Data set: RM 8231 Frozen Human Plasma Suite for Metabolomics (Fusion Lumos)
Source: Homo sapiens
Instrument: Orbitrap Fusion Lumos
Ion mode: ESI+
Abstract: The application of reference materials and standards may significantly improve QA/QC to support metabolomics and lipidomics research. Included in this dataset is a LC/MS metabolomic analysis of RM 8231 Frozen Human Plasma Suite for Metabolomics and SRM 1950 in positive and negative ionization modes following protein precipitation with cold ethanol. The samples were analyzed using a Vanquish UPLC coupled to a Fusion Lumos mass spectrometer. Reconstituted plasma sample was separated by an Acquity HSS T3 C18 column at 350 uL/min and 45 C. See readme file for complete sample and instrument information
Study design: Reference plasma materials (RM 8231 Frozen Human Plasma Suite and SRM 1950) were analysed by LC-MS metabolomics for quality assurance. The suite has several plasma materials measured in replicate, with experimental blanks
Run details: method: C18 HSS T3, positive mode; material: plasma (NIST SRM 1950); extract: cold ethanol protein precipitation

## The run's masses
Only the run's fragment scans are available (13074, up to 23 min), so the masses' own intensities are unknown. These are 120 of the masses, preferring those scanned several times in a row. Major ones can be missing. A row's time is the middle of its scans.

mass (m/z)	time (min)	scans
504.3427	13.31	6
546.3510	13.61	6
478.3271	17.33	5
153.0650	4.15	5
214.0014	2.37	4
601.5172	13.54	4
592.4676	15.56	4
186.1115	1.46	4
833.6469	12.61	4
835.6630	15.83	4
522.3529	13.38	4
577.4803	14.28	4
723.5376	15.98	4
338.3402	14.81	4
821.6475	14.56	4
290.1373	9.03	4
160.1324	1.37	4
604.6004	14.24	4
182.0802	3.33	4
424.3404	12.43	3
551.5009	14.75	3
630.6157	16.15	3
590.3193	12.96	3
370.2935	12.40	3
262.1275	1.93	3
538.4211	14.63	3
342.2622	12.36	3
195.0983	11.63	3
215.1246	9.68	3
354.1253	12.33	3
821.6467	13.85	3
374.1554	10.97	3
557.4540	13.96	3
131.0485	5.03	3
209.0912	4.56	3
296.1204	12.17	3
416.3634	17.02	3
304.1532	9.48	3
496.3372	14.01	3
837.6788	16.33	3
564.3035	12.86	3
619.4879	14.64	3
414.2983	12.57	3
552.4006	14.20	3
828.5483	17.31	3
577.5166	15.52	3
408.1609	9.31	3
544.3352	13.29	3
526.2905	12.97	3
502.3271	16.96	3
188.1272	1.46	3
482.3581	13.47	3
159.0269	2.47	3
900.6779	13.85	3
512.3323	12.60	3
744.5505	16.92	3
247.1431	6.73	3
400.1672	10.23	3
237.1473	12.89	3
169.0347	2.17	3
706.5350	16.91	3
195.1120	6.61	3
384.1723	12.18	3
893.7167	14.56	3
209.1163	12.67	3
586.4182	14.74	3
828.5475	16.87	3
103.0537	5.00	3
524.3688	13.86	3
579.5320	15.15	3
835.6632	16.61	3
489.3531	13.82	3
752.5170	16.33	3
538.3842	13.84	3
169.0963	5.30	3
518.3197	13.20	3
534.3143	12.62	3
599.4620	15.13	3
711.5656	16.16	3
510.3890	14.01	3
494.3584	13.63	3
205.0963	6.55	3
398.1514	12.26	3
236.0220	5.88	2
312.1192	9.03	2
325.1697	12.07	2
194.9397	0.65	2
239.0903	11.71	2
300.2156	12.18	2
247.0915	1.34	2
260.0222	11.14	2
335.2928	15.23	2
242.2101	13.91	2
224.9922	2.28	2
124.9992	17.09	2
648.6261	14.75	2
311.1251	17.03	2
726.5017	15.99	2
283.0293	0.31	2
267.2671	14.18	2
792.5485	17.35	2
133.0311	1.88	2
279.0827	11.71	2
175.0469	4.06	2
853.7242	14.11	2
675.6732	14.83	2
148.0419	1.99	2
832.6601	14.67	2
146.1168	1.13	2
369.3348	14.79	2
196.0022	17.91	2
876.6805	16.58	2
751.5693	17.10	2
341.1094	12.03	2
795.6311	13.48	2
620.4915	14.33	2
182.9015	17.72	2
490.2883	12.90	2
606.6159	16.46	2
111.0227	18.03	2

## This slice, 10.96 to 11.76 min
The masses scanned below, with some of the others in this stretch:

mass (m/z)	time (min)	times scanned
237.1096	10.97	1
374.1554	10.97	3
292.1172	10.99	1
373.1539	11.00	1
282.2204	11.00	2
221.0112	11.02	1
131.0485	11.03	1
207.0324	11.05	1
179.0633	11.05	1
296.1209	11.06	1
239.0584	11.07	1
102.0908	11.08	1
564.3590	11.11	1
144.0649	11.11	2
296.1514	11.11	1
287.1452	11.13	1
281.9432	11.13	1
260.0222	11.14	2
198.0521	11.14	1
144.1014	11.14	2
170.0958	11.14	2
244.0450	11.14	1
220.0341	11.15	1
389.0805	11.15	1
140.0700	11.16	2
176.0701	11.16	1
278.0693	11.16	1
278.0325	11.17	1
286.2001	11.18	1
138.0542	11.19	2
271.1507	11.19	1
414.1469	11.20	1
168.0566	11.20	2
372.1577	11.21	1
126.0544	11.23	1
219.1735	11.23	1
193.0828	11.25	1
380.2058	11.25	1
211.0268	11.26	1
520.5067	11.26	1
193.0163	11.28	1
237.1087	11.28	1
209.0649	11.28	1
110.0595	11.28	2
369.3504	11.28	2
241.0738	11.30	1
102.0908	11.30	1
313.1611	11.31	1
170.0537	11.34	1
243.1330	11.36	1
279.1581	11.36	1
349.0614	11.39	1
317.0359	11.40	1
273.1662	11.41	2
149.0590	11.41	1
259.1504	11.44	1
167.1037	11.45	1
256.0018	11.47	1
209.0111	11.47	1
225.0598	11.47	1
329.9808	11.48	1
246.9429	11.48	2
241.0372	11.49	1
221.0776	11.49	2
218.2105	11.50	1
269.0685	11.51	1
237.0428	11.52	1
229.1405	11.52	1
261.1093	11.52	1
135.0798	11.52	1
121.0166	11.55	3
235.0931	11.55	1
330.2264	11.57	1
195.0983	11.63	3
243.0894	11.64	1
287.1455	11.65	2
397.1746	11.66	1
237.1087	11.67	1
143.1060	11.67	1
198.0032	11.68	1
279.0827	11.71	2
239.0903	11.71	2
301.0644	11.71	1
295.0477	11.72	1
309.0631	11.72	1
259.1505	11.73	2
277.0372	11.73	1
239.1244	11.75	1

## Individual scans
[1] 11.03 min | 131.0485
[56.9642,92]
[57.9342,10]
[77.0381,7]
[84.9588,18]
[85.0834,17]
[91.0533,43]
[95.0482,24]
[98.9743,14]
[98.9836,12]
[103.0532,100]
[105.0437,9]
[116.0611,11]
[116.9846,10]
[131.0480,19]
Ion formula C9H7O+; adduct and structure open.

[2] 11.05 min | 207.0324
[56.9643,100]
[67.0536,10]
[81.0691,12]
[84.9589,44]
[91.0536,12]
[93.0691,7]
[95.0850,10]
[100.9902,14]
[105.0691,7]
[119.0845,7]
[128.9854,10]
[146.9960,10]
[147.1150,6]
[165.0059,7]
By mass alone: 91.0536 C7H7+, 81.0691 C6H9+, 67.0536 C5H7+.

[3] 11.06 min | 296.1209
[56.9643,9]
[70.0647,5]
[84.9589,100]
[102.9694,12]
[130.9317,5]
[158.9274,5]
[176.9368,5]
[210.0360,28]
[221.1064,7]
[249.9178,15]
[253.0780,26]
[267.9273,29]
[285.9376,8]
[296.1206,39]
[M+H]+ of C17H17N3S: c1ccc2c(c1)N=C(N1CCNCC1)c1ccccc1S2. Much of the strong signal is not assigned to this ion.

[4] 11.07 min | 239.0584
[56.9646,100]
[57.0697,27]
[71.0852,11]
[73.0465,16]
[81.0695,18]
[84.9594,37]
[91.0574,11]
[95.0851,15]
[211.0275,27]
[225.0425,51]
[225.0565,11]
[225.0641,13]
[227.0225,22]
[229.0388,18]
Neutral losses: C2H4 to 211.0275. By mass alone: 95.0851 C7H11+, 81.0695 C6H9+, 71.0852 C5H11+, 57.0697 C4H9+.

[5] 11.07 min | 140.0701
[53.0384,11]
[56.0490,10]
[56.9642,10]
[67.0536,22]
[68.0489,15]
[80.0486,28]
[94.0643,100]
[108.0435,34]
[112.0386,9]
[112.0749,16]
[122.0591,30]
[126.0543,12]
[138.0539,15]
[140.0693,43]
Ion formula C7H10NO2+; adduct and structure open.
Structure candidates, most likely first:
  deferiprone, Cc1c(O)c(=O)ccn1C as [M+H]+ 0.07
  5-(hydroxymethyl)-1-methylpyrrole-2-carbaldehyde, Cn1c(C=O)ccc1CO as [M+H]+ 0.06
  1,4-dimethylpyridin-1-ium-2,3-diol, Cc1cc[n+](C)c(O)c1O as [M+H]+ 0.03
  not listed 0.84
Assigned peaks:
  53.0384 = C4H5+
  56.0490 = C3H6N+
  67.0536 = C5H7+
  68.0489 = C4H6N+
  80.0486 = C5H6N+
  94.0643 = C6H8N+
  108.0435 = C6H6NO+
  112.0386 = C5H6NO2+
  112.0749 = C6H10NO+
  122.0591 = C7H8NO+
  126.0543 = C6H8NO2+
  140.0693 = C7H10NO2+ precursor

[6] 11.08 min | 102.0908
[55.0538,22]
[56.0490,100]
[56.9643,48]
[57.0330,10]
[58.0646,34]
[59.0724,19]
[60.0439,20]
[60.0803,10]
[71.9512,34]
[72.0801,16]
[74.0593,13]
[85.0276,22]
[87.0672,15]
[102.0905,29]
Ion formula C5H12NO+; adduct and structure open.
Assigned peaks:
  55.0538 = C4H7+
  56.0490 = C3H6N+
  57.0330 = C3H5O+
  58.0646 = C3H8N+
  60.0439 = C2H6NO+
  60.0803 = C3H10N+
  72.0801 = C4H10N+
  74.0593 = C3H8NO+
  102.0905 = C5H12NO+ precursor

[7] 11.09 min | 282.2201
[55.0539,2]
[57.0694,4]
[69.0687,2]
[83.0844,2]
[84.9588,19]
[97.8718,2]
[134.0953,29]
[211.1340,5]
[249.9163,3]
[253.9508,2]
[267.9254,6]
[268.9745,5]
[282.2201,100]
Ion formula C20H28N+; adduct and structure open.
Structure candidates for C20H27N [M+H]+, most likely first:
  N-phenyl-4-(2,4,4-trimethylpentan-2-yl)aniline, CC(C)(C)CC(C)(C)c1ccc(Nc2ccccc2)cc1 0.14
  DBDPA, CC(C)(C)c1ccc(Nc2ccc(C(C)(C)C)cc2)cc1 0.04
  not listed 0.82
Assigned peaks:
  55.0539 = C4H7+
  57.0694 = C4H9+
  69.0687 = C5H9+
  83.0844 = C6H11+
  134.0953 = C9H12N+
  211.1340 = C15H17N+•
  282.2201 = C20H28N+ precursor

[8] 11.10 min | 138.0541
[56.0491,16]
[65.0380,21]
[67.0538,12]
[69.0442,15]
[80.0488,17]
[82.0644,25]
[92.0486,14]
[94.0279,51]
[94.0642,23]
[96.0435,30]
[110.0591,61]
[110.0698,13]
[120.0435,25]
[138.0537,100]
Ion formula C7H8NO2+; adduct and structure open.
Assigned peaks:
  56.0491 = C3H6N+
  65.0380 = C5H5+
  67.0538 = C5H7+
  80.0488 = C5H6N+
  82.0644 = C5H8N+
  92.0486 = C6H6N+
  94.0279 = C5H4NO+
  94.0642 = C6H8N+
  96.0435 = C5H6NO+
  110.0591 = C6H8NO+
  120.0435 = C7H6NO+
  138.0537 = C7H8NO2+ precursor

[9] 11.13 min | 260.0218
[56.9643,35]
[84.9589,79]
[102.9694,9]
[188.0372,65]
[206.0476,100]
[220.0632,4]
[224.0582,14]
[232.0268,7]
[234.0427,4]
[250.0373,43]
Probably not a sample metabolite as such: calcium adduct ion, CaC11H10NO4+.

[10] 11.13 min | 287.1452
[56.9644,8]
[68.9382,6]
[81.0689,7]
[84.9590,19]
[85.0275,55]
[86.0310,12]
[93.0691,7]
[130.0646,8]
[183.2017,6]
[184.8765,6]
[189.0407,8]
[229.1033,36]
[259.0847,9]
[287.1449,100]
Best ion formula, uncertain: C12H24NaO6+.
Structure candidates for C12H24O6 [M+Na]+, most likely first:
  2-hexoxy-6-(hydroxymethyl)oxane-3,4,5-triol, CCCCCCOC1OC(CO)C(O)C(O)C1O 0.13
  not listed 0.87
Assigned peaks:
  81.0689 = C6H9+
  85.0275 = C4H5O2+
  93.0691 = C7H9+
  229.1033 = C9H18NaO5+
  287.1449 = C12H24NaO6+ precursor

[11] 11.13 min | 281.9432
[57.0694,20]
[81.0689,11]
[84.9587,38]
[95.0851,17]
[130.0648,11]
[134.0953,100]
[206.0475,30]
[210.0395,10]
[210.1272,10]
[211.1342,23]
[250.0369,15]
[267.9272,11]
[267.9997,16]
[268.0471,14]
By mass alone: 81.0689 C6H9+, 57.0694 C4H9+.

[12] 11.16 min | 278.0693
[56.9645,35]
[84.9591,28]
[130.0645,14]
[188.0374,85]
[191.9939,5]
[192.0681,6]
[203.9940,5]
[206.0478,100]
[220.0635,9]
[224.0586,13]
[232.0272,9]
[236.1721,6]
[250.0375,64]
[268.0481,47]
Probably not a sample metabolite as such: calcium adduct ion, CaC12H16NO4+.

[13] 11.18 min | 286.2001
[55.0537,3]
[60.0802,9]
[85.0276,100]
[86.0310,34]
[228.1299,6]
Level 3: CAR 8:1 | C15H27NO4 | [M+H]+.
Assigned peaks:
  60.0802 = C3H10N+
  85.0276 = C4H5O2+

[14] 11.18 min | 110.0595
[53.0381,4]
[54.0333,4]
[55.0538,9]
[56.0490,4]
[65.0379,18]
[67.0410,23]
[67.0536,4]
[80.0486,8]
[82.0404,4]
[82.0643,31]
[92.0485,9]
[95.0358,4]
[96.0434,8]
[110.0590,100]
C6H8NO+; most likely C6H7NO as [M+H]+. No structure assigned.
Assigned peaks:
  53.0381 = C4H5+
  54.0333 = C3H4N+
  55.0538 = C4H7+
  56.0490 = C3H6N+
  65.0379 = C5H5+
  67.0536 = C5H7+
  80.0486 = C5H6N+
  82.0643 = C5H8N+
  92.0485 = C6H6N+
  95.0358 = C5H5NO+•
  96.0434 = C5H6NO+
  110.0590 = C6H8NO+ precursor

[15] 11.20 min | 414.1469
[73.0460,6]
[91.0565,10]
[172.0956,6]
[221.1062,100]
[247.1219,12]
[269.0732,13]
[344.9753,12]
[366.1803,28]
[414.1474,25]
C21H24N3O4S+; most likely C21H23N3O4S as [M+H]+. No structure assigned. Likely class: Benzothiazepines.
Structure candidates for C21H23N3O4S [M+H]+, most likely first:
  O=C(O)COCCN1CCN(C2=Nc3ccccc3S(=O)c3ccccc32)CC1 (in silico) 0.20
  not listed 0.80
Assigned peaks:
  91.0565 = C4H11S+
  172.0956 = C8H14NO3+
  221.1062 = C15H13N2+
  269.0732 = C15H13N2OS+
  414.1474 = C21H24N3O4S+ precursor

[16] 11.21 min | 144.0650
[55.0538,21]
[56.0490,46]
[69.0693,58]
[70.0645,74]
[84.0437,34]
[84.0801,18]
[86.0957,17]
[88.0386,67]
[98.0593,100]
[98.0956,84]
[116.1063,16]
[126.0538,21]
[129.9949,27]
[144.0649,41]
Ion formula C6H10NO3+; adduct and structure open.
Assigned peaks:
  55.0538 = C4H7+
  56.0490 = C3H6N+
  69.0693 = C5H9+
  70.0645 = C4H8N+
  84.0437 = C4H6NO+
  88.0386 = C3H6NO2+
  98.0593 = C5H8NO+
  126.0538 = C6H8NO2+
  144.0649 = C6H10NO3+ precursor

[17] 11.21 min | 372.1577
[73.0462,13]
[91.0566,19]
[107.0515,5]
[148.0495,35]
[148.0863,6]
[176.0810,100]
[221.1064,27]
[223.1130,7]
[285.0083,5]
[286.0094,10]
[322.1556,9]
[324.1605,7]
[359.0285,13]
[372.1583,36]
[M+H]+ of C19H22ClN5O: Trazodone, O=c1n(CCCN2CCN(c3cccc(Cl)c3)CC2)nc2ccccn12. Likely class: Diazinanes.
Structure candidates for C19H22ClN5O [M+H]+, most likely first:
  Trazodone, O=c1n(CCCN2CCN(c3cccc(Cl)c3)CC2)nc2ccccn12 0.90
  not listed 0.10
Assigned peaks:
  148.0495 = C7H6N3O+
  148.0863 = C8H10N3+
  176.0810 = C9H10N3O+
  221.1064 = C15H13N2+
  372.1583 = C19H23ClN5O+ precursor

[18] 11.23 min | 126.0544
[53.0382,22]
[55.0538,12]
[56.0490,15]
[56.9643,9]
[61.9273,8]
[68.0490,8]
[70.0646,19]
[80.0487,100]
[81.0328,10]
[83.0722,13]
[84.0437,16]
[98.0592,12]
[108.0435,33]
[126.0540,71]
Ion formula C6H8NO2+; adduct and structure open.
Assigned peaks:
  53.0382 = C4H5+
  55.0538 = C4H7+
  56.0490 = C3H6N+
  68.0490 = C4H6N+
  70.0646 = C4H8N+
  80.0487 = C5H6N+
  81.0328 = C5H5O+
  84.0437 = C4H6NO+
  98.0592 = C5H8NO+
  108.0435 = C6H6NO+
  126.0540 = C6H8NO2+ precursor

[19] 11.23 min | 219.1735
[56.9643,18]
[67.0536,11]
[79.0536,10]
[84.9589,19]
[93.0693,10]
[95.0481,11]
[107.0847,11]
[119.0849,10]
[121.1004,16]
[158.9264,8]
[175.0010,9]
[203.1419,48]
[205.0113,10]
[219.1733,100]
Ion formula C15H23O+; adduct and structure open.
Structure candidates for C15H24O2 [M+H-H2O]+, most likely first:
  3,5-Di-tert-butyl-4-hydroxybenzyl alcohol, CC(C)(C)c1cc(CO)cc(C(C)(C)C)c1O 0.28
  not listed 0.72
Assigned peaks:
  67.0536 = C5H7+
  79.0536 = C6H7+
  93.0693 = C7H9+
  95.0481 = C6H7O+
  107.0847 = C8H11+
  119.0849 = C9H11+
  121.1004 = C9H13+
  203.1419 = C14H19O+
  219.1733 = C15H23O+ precursor

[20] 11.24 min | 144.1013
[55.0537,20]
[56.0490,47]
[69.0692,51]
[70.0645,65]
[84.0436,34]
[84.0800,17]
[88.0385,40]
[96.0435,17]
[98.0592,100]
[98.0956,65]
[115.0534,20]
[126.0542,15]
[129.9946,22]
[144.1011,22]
Ion formula C7H14NO2+; adduct and structure open.
Assigned peaks:
  55.0537 = C4H7+
  56.0490 = C3H6N+
  69.0692 = C5H9+
  70.0645 = C4H8N+
  84.0436 = C4H6NO+
  84.0800 = C5H10N+
  88.0385 = C3H6NO2+
  96.0435 = C5H6NO+
  98.0592 = C5H8NO+
  98.0956 = C6H12N+
  144.1011 = C7H14NO2+ precursor

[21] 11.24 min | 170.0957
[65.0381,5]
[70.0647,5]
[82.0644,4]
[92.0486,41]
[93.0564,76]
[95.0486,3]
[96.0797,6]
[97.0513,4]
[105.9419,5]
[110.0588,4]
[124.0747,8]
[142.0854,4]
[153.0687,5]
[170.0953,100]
Ion formula C12H12N+; adduct and structure open. Likely class: Benzene and substituted derivatives.
Assigned peaks:
  65.0381 = C5H5+
  70.0647 = C4H8N+
  82.0644 = C5H8N+
  92.0486 = C6H6N+
  93.0564 = C6H7N+•
  153.0687 = C12H9+
  170.0953 = C12H12N+ precursor

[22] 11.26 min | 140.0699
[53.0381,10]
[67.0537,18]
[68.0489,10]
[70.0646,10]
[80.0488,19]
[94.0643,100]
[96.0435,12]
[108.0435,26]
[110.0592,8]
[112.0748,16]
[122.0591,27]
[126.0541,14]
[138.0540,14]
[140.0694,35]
Ion formula C7H10NO2+; adduct and structure open.
Structure candidates, most likely first:
  deferiprone, Cc1c(O)c(=O)ccn1C as [M+H]+ 0.07
  5-(hydroxymethyl)-1-methylpyrrole-2-carbaldehyde, Cn1c(C=O)ccc1CO as [M+H]+ 0.06
  1,4-dimethylpyridin-1-ium-2,3-diol, Cc1cc[n+](C)c(O)c1O as [M+H]+ 0.03
  not listed 0.84
Assigned peaks:
  53.0381 = C4H5+
  67.0537 = C5H7+
  68.0489 = C4H6N+
  70.0646 = C4H8N+
  80.0488 = C5H6N+
  94.0643 = C6H8N+
  96.0435 = C5H6NO+
  108.0435 = C6H6NO+
  110.0592 = C6H8NO+
  112.0748 = C6H10NO+
  122.0591 = C7H8NO+
  126.0541 = C6H8NO2+
  140.0694 = C7H10NO2+ precursor

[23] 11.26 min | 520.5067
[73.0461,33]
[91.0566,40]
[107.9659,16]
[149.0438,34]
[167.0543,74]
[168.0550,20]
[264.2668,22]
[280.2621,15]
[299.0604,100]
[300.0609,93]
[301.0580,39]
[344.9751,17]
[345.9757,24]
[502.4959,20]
Unassigned.

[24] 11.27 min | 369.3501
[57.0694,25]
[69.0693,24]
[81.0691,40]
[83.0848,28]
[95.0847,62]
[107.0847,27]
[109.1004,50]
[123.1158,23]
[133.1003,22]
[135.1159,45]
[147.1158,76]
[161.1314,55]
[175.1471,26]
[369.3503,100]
Ion formula C27H45+; adduct and structure open. Likely class: Steroids and steroid derivatives.
Assigned peaks:
  57.0694 = C4H9+
  69.0693 = C5H9+
  81.0691 = C6H9+
  83.0848 = C6H11+
  95.0847 = C7H11+
  107.0847 = C8H11+
  109.1004 = C8H13+
  123.1158 = C9H15+
  133.1003 = C10H13+
  135.1159 = C10H15+
  147.1158 = C11H15+
  161.1314 = C12H17+
  175.1471 = C13H19+
  369.3503 = C27H45+ precursor

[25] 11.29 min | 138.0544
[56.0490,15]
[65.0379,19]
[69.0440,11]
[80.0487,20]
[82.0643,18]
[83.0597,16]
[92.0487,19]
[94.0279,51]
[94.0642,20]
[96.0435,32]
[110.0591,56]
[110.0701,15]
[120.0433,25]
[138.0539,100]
Ion formula C7H8NO2+; adduct and structure open.
Assigned peaks:
  56.0490 = C3H6N+
  65.0379 = C5H5+
  80.0487 = C5H6N+
  82.0643 = C5H8N+
  92.0487 = C6H6N+
  94.0279 = C5H4NO+
  94.0642 = C6H8N+
  96.0435 = C5H6NO+
  110.0591 = C6H8NO+
  120.0433 = C7H6NO+
  138.0539 = C7H8NO2+ precursor

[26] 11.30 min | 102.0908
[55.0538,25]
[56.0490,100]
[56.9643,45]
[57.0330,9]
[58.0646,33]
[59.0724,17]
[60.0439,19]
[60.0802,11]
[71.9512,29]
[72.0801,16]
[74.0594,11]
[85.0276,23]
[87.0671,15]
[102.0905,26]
Ion formula C5H12NO+; adduct and structure open.
Assigned peaks:
  55.0538 = C4H7+
  56.0490 = C3H6N+
  57.0330 = C3H5O+
  58.0646 = C3H8N+
  60.0439 = C2H6NO+
  60.0802 = C3H10N+
  72.0801 = C4H10N+
  74.0594 = C3H8NO+
  102.0905 = C5H12NO+ precursor

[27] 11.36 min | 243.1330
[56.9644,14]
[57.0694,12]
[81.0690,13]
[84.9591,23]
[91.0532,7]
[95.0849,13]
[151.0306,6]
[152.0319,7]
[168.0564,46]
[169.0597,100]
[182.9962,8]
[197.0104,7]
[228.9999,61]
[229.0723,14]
Best ion formula, uncertain: C11H19N2O4+. Much of the strong signal is not assigned to this ion.

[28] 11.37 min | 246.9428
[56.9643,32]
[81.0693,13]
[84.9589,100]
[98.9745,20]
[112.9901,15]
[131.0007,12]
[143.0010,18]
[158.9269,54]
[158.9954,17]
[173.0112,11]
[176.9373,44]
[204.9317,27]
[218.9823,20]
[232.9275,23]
Reads as inorganic or metal-containing ion.

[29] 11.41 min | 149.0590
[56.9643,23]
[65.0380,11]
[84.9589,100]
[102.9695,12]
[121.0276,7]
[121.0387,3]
Best ion formula, uncertain: C9H9O2+. Much of the strong signal is not assigned to this ion.

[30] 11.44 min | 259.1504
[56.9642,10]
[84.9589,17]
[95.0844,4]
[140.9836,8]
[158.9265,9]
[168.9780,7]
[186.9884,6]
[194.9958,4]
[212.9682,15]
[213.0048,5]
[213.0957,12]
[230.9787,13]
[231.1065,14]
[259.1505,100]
By mass alone: 95.0844 C7H11+.

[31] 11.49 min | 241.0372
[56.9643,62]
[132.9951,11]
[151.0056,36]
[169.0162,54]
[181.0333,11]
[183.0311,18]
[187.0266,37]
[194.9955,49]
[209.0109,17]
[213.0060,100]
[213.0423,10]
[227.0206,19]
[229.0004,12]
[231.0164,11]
Reads as metal adduct ion.

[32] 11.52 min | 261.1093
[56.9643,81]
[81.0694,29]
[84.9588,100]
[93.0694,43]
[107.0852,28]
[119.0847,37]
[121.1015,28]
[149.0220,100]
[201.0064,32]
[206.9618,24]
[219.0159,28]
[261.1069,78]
By mass alone: 119.0847 C9H11+, 107.0852 C8H11+, 93.0694 C7H9+, 81.0694 C6H9+.

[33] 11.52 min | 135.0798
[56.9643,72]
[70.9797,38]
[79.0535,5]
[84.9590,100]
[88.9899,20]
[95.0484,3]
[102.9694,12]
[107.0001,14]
Best ion formula, uncertain: C9H11O+. Another ion of the same compound would help confirm this. Much of the strong signal is not assigned to this ion.

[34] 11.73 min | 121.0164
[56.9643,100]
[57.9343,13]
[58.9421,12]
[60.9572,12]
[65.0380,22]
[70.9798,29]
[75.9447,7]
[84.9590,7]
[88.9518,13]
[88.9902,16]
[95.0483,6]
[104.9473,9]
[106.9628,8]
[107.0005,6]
Probably not a sample metabolite as such: calcium adduct ion, CaC2H9O3+.

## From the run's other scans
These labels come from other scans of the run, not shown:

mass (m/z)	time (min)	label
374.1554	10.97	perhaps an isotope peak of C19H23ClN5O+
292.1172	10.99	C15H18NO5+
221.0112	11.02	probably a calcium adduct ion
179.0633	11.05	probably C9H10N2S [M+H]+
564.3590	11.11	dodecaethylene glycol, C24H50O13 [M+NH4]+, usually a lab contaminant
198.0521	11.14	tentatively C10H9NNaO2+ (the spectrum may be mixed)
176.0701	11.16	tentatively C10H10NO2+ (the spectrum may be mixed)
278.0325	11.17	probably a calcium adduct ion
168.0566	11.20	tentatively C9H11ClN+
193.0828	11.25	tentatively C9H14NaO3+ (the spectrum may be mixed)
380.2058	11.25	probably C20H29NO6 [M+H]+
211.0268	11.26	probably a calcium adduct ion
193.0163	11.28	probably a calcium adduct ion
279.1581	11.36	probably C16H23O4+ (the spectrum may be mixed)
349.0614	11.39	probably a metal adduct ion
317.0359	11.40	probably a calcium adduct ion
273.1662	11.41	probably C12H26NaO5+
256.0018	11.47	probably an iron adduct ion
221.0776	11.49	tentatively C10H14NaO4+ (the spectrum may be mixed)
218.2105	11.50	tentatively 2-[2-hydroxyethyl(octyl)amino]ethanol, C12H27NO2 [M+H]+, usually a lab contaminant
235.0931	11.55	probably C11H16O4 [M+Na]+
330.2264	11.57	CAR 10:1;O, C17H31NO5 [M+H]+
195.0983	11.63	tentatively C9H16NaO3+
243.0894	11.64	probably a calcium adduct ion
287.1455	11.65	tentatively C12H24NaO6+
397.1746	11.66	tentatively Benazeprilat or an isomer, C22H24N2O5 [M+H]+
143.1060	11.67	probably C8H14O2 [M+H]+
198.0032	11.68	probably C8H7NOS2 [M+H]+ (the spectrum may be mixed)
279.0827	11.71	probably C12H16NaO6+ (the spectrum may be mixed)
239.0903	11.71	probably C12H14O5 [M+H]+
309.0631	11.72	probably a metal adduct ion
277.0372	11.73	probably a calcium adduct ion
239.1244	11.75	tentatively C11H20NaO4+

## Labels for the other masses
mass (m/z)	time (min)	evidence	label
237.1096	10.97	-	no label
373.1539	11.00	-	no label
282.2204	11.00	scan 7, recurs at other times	C20H28N+ (perhaps background, or a peak's tail)
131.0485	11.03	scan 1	probably C9H7O+
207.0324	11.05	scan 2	no label
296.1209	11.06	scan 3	likely c1ccc2c(c1)N=C(N1CCNCC1)c1ccccc1S2, C17H17N3S [M+H]+ (the spectrum may be mixed)
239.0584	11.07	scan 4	no label
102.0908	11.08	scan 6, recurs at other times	C5H12NO+ (perhaps background, or a peak's tail)
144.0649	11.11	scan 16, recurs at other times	C6H10NO3+ (perhaps background, or a peak's tail)
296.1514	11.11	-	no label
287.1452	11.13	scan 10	tentatively C12H24NaO6+
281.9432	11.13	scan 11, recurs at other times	no label (perhaps background, or a peak's tail)
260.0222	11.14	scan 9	probably a calcium adduct ion
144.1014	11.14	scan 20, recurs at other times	C7H14NO2+ (perhaps background, or a peak's tail)
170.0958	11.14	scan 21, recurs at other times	C12H12N+ (perhaps background, or a peak's tail)
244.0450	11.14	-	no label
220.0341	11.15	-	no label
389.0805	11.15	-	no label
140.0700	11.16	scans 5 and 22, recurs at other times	C7H10NO2+ (perhaps background, or a peak's tail)
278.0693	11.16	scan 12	probably a calcium adduct ion
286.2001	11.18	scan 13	CAR 8:1, C15H27NO4 [M+H]+
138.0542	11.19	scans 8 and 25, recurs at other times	C7H8NO2+ (perhaps background, or a peak's tail)
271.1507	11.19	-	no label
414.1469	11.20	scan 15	probably C21H23N3O4S [M+H]+
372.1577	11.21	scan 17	Trazodone, C19H22ClN5O [M+H]+
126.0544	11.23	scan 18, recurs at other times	C6H8NO2+ (perhaps background, or a peak's tail)
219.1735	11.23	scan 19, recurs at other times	C15H23O+ (perhaps background, or a peak's tail)
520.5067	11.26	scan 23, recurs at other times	no label (perhaps background, or a peak's tail)
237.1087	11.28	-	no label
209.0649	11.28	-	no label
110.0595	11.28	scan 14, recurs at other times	probably C6H7NO [M+H]+ (perhaps background, or a peak's tail)
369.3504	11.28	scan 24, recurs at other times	C27H45+ (perhaps background, or a peak's tail)
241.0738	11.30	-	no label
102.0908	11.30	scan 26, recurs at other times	C5H12NO+ (perhaps background, or a peak's tail)
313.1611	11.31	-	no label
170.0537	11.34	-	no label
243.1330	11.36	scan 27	tentatively C11H19N2O4+ (the spectrum may be mixed)
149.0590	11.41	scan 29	tentatively C9H9O2+ (the spectrum may be mixed)
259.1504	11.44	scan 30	no label
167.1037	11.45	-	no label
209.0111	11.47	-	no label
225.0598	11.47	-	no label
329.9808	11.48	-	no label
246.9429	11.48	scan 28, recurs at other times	probably an inorganic or metal-containing ion (perhaps background, or a peak's tail)
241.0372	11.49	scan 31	probably a metal adduct ion
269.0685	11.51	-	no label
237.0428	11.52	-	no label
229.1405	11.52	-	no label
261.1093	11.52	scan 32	no label
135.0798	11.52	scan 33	tentatively C9H11O+ (the spectrum may be mixed)
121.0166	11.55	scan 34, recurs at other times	probably a calcium adduct ion (perhaps background, or a peak's tail)
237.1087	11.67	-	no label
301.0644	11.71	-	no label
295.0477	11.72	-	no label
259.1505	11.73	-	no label